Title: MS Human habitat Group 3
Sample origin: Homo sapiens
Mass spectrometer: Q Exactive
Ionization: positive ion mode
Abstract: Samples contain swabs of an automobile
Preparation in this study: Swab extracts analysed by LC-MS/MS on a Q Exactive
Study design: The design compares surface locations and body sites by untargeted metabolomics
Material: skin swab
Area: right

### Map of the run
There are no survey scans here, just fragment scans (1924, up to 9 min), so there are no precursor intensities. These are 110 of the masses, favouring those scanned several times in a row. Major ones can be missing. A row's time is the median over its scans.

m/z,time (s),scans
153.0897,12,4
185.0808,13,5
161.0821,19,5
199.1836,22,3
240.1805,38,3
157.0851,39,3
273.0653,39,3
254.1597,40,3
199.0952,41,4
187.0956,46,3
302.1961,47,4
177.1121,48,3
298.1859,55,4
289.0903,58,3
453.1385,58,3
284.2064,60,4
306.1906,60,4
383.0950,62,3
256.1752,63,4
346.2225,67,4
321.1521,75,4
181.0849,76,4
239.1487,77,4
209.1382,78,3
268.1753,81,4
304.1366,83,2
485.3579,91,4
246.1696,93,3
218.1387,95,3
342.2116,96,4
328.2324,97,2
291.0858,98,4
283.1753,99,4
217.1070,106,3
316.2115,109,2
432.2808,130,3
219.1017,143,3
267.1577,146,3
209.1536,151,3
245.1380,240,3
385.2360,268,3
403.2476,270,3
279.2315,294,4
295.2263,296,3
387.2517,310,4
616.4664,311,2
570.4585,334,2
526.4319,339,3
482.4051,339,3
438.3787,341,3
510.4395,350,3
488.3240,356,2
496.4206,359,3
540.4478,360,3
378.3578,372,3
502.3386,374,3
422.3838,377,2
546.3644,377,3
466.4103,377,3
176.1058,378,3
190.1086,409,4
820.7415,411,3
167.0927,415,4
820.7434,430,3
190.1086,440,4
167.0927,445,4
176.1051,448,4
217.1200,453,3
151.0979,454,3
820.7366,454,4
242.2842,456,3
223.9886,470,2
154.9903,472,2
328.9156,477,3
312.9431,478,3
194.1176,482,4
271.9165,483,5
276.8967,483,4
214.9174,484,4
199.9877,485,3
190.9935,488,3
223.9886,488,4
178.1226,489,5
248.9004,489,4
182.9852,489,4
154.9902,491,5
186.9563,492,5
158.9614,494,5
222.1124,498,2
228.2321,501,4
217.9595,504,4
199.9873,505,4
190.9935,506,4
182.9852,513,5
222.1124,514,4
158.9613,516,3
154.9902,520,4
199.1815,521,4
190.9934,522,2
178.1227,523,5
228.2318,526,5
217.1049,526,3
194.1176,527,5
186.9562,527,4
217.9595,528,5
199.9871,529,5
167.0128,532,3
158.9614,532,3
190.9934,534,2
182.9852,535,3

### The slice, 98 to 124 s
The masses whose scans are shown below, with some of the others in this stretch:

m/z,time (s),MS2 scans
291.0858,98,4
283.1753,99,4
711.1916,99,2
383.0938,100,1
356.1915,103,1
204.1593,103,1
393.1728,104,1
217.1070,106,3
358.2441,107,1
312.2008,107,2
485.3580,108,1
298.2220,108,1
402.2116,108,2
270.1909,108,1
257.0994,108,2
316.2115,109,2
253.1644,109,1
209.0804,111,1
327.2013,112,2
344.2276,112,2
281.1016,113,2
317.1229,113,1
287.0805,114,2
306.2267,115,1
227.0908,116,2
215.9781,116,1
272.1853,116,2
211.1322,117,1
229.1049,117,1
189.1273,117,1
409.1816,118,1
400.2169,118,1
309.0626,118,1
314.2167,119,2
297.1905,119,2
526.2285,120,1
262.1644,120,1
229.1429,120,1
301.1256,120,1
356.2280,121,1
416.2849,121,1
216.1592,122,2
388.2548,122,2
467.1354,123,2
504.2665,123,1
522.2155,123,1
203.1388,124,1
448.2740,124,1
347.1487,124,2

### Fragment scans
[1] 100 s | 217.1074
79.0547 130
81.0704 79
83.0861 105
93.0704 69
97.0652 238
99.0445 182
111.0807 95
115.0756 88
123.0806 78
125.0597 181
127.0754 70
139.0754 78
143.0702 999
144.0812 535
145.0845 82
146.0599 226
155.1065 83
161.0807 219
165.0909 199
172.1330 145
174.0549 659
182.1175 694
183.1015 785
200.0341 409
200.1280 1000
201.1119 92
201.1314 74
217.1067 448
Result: Best ion formula, uncertain: C10H17O5+. A better scan would help confirm this. Much of the strong signal is not assigned to this ion.

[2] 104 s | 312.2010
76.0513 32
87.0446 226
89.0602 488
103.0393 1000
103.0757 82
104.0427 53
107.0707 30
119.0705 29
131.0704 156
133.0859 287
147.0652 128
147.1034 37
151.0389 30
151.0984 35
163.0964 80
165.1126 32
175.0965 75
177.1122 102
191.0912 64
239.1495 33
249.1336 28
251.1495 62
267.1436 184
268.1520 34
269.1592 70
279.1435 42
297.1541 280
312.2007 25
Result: Likely formula C13H26O7 ([M+NH4]+, ion C13H30NO7+).
Peak assignments: 87.0446 C4H7O2+; 89.0602 C4H9O2+; 103.0393 C4H7O3+; 103.0757 C5H11O2+; 131.0704 C6H11O3+; 147.0652 C6H11O4+; 163.0964 C7H15O4+; 251.1495 C11H23O6+ loss of C2H7NO; 267.1436 C11H23O7+ loss of C2H7N; 269.1592 C11H25O7+ loss of C2H5N; 312.2007 C13H30NO7+ precursor

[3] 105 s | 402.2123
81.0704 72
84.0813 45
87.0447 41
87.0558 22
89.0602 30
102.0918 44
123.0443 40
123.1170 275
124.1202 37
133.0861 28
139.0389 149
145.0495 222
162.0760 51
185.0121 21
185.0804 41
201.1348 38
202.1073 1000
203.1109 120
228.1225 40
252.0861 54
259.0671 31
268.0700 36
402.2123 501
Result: Likely formula C19H31NO8 ([M+H]+, ion C19H32NO8+).
Peak assignments: 81.0704 C6H9+; 84.0813 C5H10N+; 87.0447 C4H7O2+; 102.0918 C5H12NO+; 123.0443 C7H7O2+; 123.1170 C9H15+; 139.0389 C7H7O3+; 145.0495 C6H9O4+; 162.0760 C6H12NO4+; 185.0804 C9H13O4+; 202.1073 C9H16NO4+; 402.2123 C19H32NO8+ precursor
Structure candidates for C19H31NO8 [M+H]+, most likely first: CC1(C)CC(OC(=O)CCC(=O)O)CC(C)(C)N1CCOC(=O)CCC(=O)O (in silico): 0.21; none of these: 0.79

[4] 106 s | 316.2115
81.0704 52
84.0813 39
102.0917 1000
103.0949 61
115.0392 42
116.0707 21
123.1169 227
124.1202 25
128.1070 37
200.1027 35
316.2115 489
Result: Likely formula C16H29NO5 ([M+H]+, ion C16H30NO5+). Class: Fatty Acyls.
Peak assignments: 81.0704 C6H9+; 102.0917 C5H12NO+; 115.0392 C5H7O3+; 123.1169 C9H15+; 316.2115 C16H30NO5+ precursor
Structure candidates for C16H29NO5 [M+H]+, most likely first: COC(=O)CCC(=O)OCCN1C(C)(C)CC(O)CC1(C)C: 0.11; CC1(C)CC(OC(=O)CCCC(=O)O)CC(C)(C)N1CCO (in silico): 0.03; COC(=O)CCC(=O)OC1CC(C)(C)N(CCO)C(C)(C)C1 (in silico): 0.03; none of these: 0.83

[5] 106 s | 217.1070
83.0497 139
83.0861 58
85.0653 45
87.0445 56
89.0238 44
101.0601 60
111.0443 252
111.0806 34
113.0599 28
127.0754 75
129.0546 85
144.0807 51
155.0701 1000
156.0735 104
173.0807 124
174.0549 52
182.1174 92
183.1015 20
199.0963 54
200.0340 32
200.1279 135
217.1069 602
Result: Best ion formula, uncertain: C10H17O5+.
Peak assignments: 83.0497 C5H7O+; 83.0861 C6H11+; 85.0653 C5H9O+; 87.0445 C4H7O2+; 89.0238 C3H5O3+; 101.0601 C5H9O2+; 111.0443 C6H7O2+; 127.0754 C7H11O2+ loss of C3H6O3; 129.0546 C6H9O3+ loss of C4H8O2; 155.0701 C8H11O3+ loss of C2H6O2; 173.0807 C8H13O4+ loss of C2H4O; 199.0963 C10H15O4+ loss of H2O; 217.1069 C10H17O5+ precursor

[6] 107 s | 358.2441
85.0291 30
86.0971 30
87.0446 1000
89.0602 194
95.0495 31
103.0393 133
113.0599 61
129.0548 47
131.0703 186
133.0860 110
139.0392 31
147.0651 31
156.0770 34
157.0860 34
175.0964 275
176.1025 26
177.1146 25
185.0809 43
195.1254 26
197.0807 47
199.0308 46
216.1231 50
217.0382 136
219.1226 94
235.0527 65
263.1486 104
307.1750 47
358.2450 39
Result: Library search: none. Formula: undetermined. By mass alone: 113.0599 C6H9O2+, 103.0393 C4H7O3+, 89.0602 C4H9O2+, 87.0446 C4H7O2+. Often a marker: 89.0602 (polyethylene glycol unit); isomers are possible.

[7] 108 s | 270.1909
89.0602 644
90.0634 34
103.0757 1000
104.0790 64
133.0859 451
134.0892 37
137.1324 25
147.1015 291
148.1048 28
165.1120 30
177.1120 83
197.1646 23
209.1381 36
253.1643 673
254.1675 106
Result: 2,5,8,11,14-Pentaoxahexadecan-16-ol, COCCOCCOCCOCCOCCO; C11H24O6, [M+NH4]+. No standard was run. Class: Organooxygen compounds.
Peak assignments: 89.0602 C4H9O2+; 103.0757 C5H11O2+ (piece *CCOCCOC); 147.1015 C7H15O3+ (piece *CCOCCOCCOC); 253.1643 C11H25O6+ loss of NH3
Structure candidates for C11H24O6 [M+NH4]+, most likely first: 2,5,8,11,14-Pentaoxahexadecan-16-ol, COCCOCCOCCOCCOCCO: 0.95; none of these: 0.05

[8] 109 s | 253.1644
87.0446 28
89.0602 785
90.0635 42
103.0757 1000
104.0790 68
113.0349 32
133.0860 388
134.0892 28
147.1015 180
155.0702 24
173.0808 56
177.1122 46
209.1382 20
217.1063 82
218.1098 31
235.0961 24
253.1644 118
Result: Comes out with scan 7, and together they fit one molecule, C11H24O6, as [M+NH4]+ there and [M+H]+ here. [M+H]+ of C11H24O6, probably 2,5,8,11,14-Pentaoxahexadecan-16-ol, COCCOCCOCCOCCOCCO. Class: Organooxygen compounds.
Peak assignments: 89.0602 C4H9O2+; 103.0757 C5H11O2+ (piece *CCOCCOC); 147.1015 C7H15O3+ (piece *CCOCCOCCOC); 173.0808 C8H13O4+; 253.1644 C11H25O6+ precursor
Structure candidates for C11H24O6 [M+H]+, most likely first: 2,5,8,11,14-Pentaoxahexadecan-16-ol, COCCOCCOCCOCCOCCO: 0.84; none of these: 0.16

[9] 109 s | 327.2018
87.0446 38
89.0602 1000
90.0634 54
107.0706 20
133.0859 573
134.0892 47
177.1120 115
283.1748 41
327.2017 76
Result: Ion formula C14H31O8+; adduct and structure open. Class: Organooxygen compounds.
Peak assignments: 89.0602 C4H9O2+; 283.1748 C12H27O7+ loss of C2H4O; 327.2017 C14H31O8+ precursor

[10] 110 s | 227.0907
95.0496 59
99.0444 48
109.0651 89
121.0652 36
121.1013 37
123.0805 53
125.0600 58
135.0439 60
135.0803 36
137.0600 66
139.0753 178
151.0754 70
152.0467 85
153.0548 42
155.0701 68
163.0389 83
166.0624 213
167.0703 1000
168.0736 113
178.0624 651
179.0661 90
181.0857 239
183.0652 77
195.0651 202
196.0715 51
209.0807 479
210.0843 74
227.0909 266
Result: Ion formula C11H15O5+; adduct and structure open.
Peak assignments: 95.0496 C6H7O+; 99.0444 C5H7O2+; 109.0651 C7H9O+; 123.0805 C8H11O+; 125.0600 C7H9O2+; 135.0439 C8H7O2+ loss of C3H8O3; 137.0600 C8H9O2+ loss of C3H6O3; 139.0753 C8H11O2+ loss of C3H4O3; 151.0754 C9H11O2+ loss of C2H4O3; 153.0548 C8H9O3+ loss of C3H6O2; 155.0701 C8H11O3+ loss of C3H4O2; 163.0389 C9H7O3+; 166.0624 C9H10O3+•; 167.0703 C9H11O3+ loss of C2H4O2; 178.0624 C10H10O3+•; 181.0857 C10H13O3+ loss of CH2O2; 183.0652 C9H11O4+ loss of C2H4O; 195.0651 C10H11O4+ loss of CH4O; 209.0807 C11H13O4+ loss of H2O; 227.0909 C11H15O5+ precursor

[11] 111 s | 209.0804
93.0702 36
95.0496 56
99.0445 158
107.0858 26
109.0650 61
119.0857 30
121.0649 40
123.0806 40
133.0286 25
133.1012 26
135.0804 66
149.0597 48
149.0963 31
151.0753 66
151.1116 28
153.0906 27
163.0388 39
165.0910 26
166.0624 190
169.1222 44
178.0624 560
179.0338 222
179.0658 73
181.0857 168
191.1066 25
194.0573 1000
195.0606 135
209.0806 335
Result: Best ion formula, uncertain: C11H13O4+.
Peak assignments: 95.0496 C6H7O+; 99.0445 C5H7O2+; 109.0650 C7H9O+; 135.0804 C9H11O+ loss of C2H2O3; 149.0597 C9H9O2+ loss of C2H4O2; 151.0753 C9H11O2+ loss of C2H2O2; 166.0624 C9H10O3+•; 178.0624 C10H10O3+•; 179.0338 C9H7O4+ loss of C2H6; 181.0857 C10H13O3+ loss of CO; 194.0573 C10H10O4+•; 209.0806 C11H13O4+ precursor

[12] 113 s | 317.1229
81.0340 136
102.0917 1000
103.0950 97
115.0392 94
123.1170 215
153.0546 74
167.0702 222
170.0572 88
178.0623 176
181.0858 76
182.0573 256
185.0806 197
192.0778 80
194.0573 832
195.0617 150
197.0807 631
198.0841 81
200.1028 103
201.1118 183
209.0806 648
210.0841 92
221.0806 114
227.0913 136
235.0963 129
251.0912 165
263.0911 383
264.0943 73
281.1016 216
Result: Likely formula C14H20O8 ([M+H]+, ion C14H21O8+).
Peak assignments: 81.0340 C5H5O+; 115.0392 C5H7O3+; 123.1170 C9H15+; 153.0546 C8H9O3+; 167.0702 C9H11O3+; 178.0623 C10H10O3+•; 181.0858 C10H13O3+; 182.0573 C9H10O4+•; 185.0806 C9H13O4+; 194.0573 C10H10O4+•; 197.0807 C10H13O4+; 201.1118 C10H17O4+; 209.0806 C11H13O4+; 221.0806 C12H13O4+; 227.0913 C11H15O5+ loss of C3H6O3; 235.0963 C13H15O4+; 251.0912 C13H15O5+; 263.0911 C14H15O5+ loss of 3 H2O; 281.1016 C14H17O6+ loss of 2 H2O

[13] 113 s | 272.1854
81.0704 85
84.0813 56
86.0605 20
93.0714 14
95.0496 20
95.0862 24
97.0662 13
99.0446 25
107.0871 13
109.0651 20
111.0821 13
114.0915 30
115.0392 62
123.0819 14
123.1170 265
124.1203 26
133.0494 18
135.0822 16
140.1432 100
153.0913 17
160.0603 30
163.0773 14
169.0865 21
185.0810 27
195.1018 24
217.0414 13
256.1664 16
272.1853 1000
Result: Likely formula C14H25NO4 ([M+H]+, ion C14H26NO4+).
Peak assignments: 81.0704 C6H9+; 84.0813 C5H10N+; 86.0605 C4H8NO+; 95.0496 C6H7O+; 95.0862 C7H11+; 99.0446 C5H7O2+; 109.0651 C7H9O+; 114.0915 C6H12NO+; 115.0392 C5H7O3+; 123.1170 C9H15+; 133.0494 C5H9O4+; 140.1432 C9H18N+; 153.0913 C9H13O2+; 160.0603 C6H10NO4+; 169.0865 C9H13O3+; 185.0810 C9H13O4+ loss of C5H13N; 195.1018 C11H15O3+; 272.1853 C14H26NO4+ precursor
Structure candidates for C14H25NO4 [M+H]+, most likely first: CC1(C)CC(OC(=O)CCCC(=O)O)CC(C)(C)N1: 0.39; COC(=O)CCC(=O)OC1CC(C)(C)NC(C)(C)C1: 0.24; CC(CC(=O)OC1CC(C)(C)NC(C)(C)C1)C(=O)O: 0.05; none of these: 0.32

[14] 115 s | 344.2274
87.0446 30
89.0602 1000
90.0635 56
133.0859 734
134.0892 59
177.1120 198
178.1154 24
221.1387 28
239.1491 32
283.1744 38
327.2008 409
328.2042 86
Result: heptaethylene glycol, OCCOCCOCCOCCOCCOCCOCCO; C14H30O8, [M+NH4]+. No standard was run. Class: Organooxygen compounds.
Peak assignments: 89.0602 C4H9O2+ (piece *CCOCCO); 327.2008 C14H31O8+ loss of NH3
Structure candidates for C14H30O8 [M+NH4]+, most likely first: heptaethylene glycol, OCCOCCOCCOCCOCCOCCOCCO: 0.96; none of these: 0.04

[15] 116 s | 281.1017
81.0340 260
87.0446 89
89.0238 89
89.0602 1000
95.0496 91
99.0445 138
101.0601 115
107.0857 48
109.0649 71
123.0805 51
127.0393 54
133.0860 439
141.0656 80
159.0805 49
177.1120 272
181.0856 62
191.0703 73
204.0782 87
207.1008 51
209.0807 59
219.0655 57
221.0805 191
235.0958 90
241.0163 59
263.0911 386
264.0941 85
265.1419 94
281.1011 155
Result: Appears at about the same time as scan 12, and together they fit one molecule, C14H20O8, as [M+H]+ there and [M+H-2H2O]+ here. So this ion is probably C14H17O6+.
Peak assignments: 81.0340 C5H5O+; 87.0446 C4H7O2+; 89.0238 C3H5O3+; 89.0602 C4H9O2+; 95.0496 C6H7O+; 99.0445 C5H7O2+; 101.0601 C5H9O2+; 107.0857 C8H11+; 109.0649 C7H9O+; 123.0805 C8H11O+; 127.0393 C6H7O3+; 159.0805 C11H11O+; 181.0856 C10H13O3+; 191.0703 C11H11O3+ loss of C3H6O3; 209.0807 C11H13O4+ loss of C3H4O2; 219.0655 C12H11O4+ loss of C2H6O2; 221.0805 C12H13O4+ loss of C2H4O2; 235.0958 C13H15O4+ loss of CH2O2; 263.0911 C14H15O5+ loss of H2O; 281.1011 C14H17O6+ precursor

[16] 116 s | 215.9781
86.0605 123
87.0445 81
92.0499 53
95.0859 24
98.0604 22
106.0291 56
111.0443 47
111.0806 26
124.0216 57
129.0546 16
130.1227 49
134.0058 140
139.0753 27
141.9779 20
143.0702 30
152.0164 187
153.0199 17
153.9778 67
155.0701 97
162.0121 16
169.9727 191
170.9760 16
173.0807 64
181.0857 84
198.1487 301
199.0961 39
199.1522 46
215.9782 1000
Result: Ion formula C7H6NO3S2+; adduct and structure open.

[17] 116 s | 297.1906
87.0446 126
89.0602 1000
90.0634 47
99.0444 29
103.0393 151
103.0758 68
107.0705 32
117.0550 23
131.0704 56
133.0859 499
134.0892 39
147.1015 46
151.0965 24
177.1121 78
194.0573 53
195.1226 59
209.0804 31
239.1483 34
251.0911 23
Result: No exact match. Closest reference: Tetraethyleneglycol monobutyl ether, CCCCOCCOCCOCCOCCO ([M+H]+ 251.1853), shifted by +46.0055 (+CH2O2). That gives C13H28O7 ([M+H]+). Treat the relationship as a lead only.
Peak assignments: 87.0446 C4H7O2+; 89.0602 C4H9O2+; 103.0758 C5H11O2+; 107.0705 C4H11O3+; 147.1015 C7H15O3+; 151.0965 C6H15O4+; 195.1226 C8H19O5+

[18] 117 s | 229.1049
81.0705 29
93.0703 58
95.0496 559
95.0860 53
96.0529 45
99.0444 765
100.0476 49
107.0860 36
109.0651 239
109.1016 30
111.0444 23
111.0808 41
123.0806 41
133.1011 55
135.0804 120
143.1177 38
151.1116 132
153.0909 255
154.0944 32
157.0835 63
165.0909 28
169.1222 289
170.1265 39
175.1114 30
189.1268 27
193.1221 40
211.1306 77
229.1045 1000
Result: Best ion formula, uncertain: C9H18NaO5+. This spectrum alone may not be enough to confirm it.
Peak assignments: 93.0703 C7H9+; 95.0496 C6H7O+; 95.0860 C7H11+; 99.0444 C5H7O2+; 107.0860 C8H11+; 109.0651 C7H9O+; 111.0808 C7H11O+; 123.0806 C8H11O+; 135.0804 C9H11O+; 153.0909 C9H13O2+; 157.0835 C6H14NaO3+ loss of C3H4O2; 229.1045 C9H18NaO5+ precursor

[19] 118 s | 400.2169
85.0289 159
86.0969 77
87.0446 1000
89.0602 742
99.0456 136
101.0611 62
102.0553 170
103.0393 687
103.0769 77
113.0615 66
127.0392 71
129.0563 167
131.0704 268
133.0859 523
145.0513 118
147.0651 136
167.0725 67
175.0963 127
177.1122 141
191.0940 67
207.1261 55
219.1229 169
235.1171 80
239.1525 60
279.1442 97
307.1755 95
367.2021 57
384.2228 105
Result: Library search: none. Ranked ion formulas (unconfirmed): C16H34NO10+ 0.83. Assuming C16H34NO10+: fragment formulas: 307.1755 C14H27O7+, 279.1442 C12H23O7+, 235.1171 C10H19O6+, 219.1229 C10H19O5+, 175.0963 C8H15O4+, 147.0651 C6H11O4+, 131.0704 C6H11O3+, 127.0392 C6H7O3+, 103.0393 C4H7O3+, 89.0602 C4H9O2+, 87.0446 C4H7O2+, 85.0289 C4H5O2+.

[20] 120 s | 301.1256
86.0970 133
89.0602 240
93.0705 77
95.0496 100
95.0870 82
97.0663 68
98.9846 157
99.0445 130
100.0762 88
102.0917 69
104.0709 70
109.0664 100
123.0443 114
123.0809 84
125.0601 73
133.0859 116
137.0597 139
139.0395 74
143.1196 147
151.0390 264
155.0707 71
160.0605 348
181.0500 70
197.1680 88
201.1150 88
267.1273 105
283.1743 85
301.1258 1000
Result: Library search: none. Formula: undetermined. By mass alone: 125.0601 C7H9O2+, 123.0809 C8H11O+, 123.0443 C7H7O2+, 104.0709 C4H10NO2+, 102.0917 C5H12NO+, 100.0762 C5H10NO+, 99.0445 C5H7O2+, 95.0496 C6H7O+, 93.0705 C7H9+, 89.0602 C4H9O2+, 86.0970 C5H12N+. Often a marker: 89.0602 (polyethylene glycol unit), 86.0970 (leucine or isoleucine immonium); isomers are possible.

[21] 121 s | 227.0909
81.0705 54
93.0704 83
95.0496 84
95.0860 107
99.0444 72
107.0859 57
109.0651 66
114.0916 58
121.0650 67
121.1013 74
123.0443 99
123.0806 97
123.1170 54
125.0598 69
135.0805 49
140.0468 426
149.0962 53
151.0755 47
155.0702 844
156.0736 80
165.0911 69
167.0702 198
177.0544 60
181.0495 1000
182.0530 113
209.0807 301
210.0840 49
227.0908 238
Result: Likely formula C11H14O5 ([M+H]+, ion C11H15O5+). Class: Organooxygen compounds.
Peak assignments: 81.0705 C6H9+; 93.0704 C7H9+; 95.0496 C6H7O+; 95.0860 C7H11+; 99.0444 C5H7O2+; 107.0859 C8H11+; 109.0651 C7H9O+; 121.0650 C8H9O+; 121.1013 C9H13+; 123.0443 C7H7O2+; 123.0806 C8H11O+; 125.0598 C7H9O2+; 135.0805 C9H11O+ loss of C2H4O4; 140.0468 C7H8O3+•; 149.0962 C10H13O+ loss of CH2O4; 151.0755 C9H11O2+ loss of C2H4O3; 155.0702 C8H11O3+ loss of C3H4O2; 165.0911 C10H13O2+ loss of CH2O3; 167.0702 C9H11O3+ loss of C2H4O2; 177.0544 C10H9O3+; 181.0495 C9H9O4+ loss of C2H6O; 209.0807 C11H13O4+ loss of H2O; 227.0908 C11H15O5+ precursor
Structure candidates for C11H14O5 [M+H]+, most likely first: COc1cc(C(=O)CCO)cc(OC)c1O: 0.40; none of these: 0.60

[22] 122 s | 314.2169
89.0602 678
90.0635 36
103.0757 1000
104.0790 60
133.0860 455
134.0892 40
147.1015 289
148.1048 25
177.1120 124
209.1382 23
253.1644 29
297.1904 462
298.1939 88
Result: Comes out with scan 17, and the two masses fit one molecule, C13H28O7, as [M+H]+ there and [M+NH4]+ here. So this ion is probably C13H32NO7+.
Peak assignments: 89.0602 C4H9O2+; 103.0757 C5H11O2+; 147.1015 C7H15O3+; 297.1904 C13H29O7+ loss of NH3
Structure candidates for C13H28O7 [M+NH4]+, most likely first: hexaethylene glycol monomethyl ether, COCCOCCOCCOCCOCCOCCO: 0.50; none of these: 0.50

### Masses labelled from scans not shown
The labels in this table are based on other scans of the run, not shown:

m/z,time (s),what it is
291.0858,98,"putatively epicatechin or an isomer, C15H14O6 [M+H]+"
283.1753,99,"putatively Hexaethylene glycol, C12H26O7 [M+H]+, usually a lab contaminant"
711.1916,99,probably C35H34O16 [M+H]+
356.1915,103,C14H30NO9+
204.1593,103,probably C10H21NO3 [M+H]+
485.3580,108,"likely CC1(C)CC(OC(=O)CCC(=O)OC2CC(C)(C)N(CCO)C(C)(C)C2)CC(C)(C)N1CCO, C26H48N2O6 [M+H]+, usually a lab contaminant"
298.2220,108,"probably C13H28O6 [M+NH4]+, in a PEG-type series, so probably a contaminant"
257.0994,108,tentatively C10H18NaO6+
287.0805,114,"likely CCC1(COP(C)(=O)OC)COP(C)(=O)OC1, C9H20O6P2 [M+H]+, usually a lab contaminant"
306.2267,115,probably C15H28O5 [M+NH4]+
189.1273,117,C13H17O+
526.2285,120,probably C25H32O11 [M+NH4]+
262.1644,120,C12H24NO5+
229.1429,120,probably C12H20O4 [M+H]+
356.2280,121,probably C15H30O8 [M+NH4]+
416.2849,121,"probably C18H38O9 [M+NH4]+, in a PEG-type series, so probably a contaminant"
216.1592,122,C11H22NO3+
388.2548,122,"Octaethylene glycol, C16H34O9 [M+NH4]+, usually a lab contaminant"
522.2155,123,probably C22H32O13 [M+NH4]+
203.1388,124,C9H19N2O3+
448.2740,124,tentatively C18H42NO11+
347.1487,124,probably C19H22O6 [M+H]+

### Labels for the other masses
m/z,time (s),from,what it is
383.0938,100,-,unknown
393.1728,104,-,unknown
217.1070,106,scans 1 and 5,tentatively C10H17O5+ (the spectrum may be mixed)
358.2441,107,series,"probably an ethoxylated polymer, one of a series with steps of C2H4O"
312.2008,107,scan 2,probably C13H26O7 [M+NH4]+
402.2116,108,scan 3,probably C19H31NO8 [M+H]+
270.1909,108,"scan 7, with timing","probably [M+NH4]+ of the molecule that gives 253.1644 (likely 2,5,8,11,14-Pentaoxahexadecan-16-ol), usually a lab contaminant"
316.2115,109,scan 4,probably C16H29NO5 [M+H]+
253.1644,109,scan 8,"likely 2,5,8,11,14-Pentaoxahexadecan-16-ol, C11H24O6 [M+H]+, usually a lab contaminant"
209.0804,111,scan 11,tentatively C11H13O4+
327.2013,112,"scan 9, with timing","probably [M+H]+ of the molecule that gives 344.2276 (heptaethylene glycol), usually a lab contaminant"
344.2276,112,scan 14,"heptaethylene glycol, C14H30O8 [M+NH4]+, usually a lab contaminant"
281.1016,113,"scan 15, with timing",probably [M+H-2H2O]+ of the molecule that gives 317.1229 (C14H20O8)
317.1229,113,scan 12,probably C14H20O8 [M+H]+
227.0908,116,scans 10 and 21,probably C11H14O5 [M+H]+
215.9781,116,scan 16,probably C7H6NO3S2+
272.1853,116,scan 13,probably C14H25NO4 [M+H]+
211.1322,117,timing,probably [M+H-H2O]+ of the molecule that gives 229.1429 (C12H20O4)
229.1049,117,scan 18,tentatively C9H18NaO5+
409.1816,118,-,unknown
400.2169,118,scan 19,unknown
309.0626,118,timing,"probably [M+Na]+ of the molecule that gives 287.0805 (likely CCC1(COP(C)(=O)OC)COP(C)(=O)OC1), usually a lab contaminant"
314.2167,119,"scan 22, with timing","probably [M+NH4]+ of the molecule that gives 297.1905 (C13H28O7), in a PEG-type series, so probably a contaminant"
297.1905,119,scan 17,"probably C13H28O7 [M+H]+, in a PEG-type series, so probably a contaminant"
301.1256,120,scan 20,unknown
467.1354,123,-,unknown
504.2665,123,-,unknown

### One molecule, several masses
- At 109 s, 2 masses probably come from one molecule, likely 2,5,8,11,14-Pentaoxahexadecan-16-ol (C11H24O6), usually a lab contaminant: 253.1644 [M+H]+ and 270.1909 [M+NH4]+.
- At 112 s, 2 masses probably come from one molecule, heptaethylene glycol (C14H30O8), usually a lab contaminant: 344.2276 [M+NH4]+ and 327.2013 [M+H]+.
- At 113 s, 2 masses probably come from one molecule, C14H20O8: 317.1229 [M+H]+ and 281.1016 [M+H-2H2O]+.
- At 114 s, 2 masses probably come from one molecule, likely CCC1(COP(C)(=O)OC)COP(C)(=O)OC1 (C9H20O6P2), usually a lab contaminant: 287.0805 [M+H]+ and 309.0626 [M+Na]+.
- At 119 s, 2 masses probably come from one molecule, C13H28O7, in a PEG-type series, so probably a contaminant: 297.1905 [M+H]+ and 314.2167 [M+NH4]+.
- At 120 s, 2 masses probably come from one molecule, C12H20O4: 229.1429 [M+H]+ and 211.1322 [M+H-H2O]+.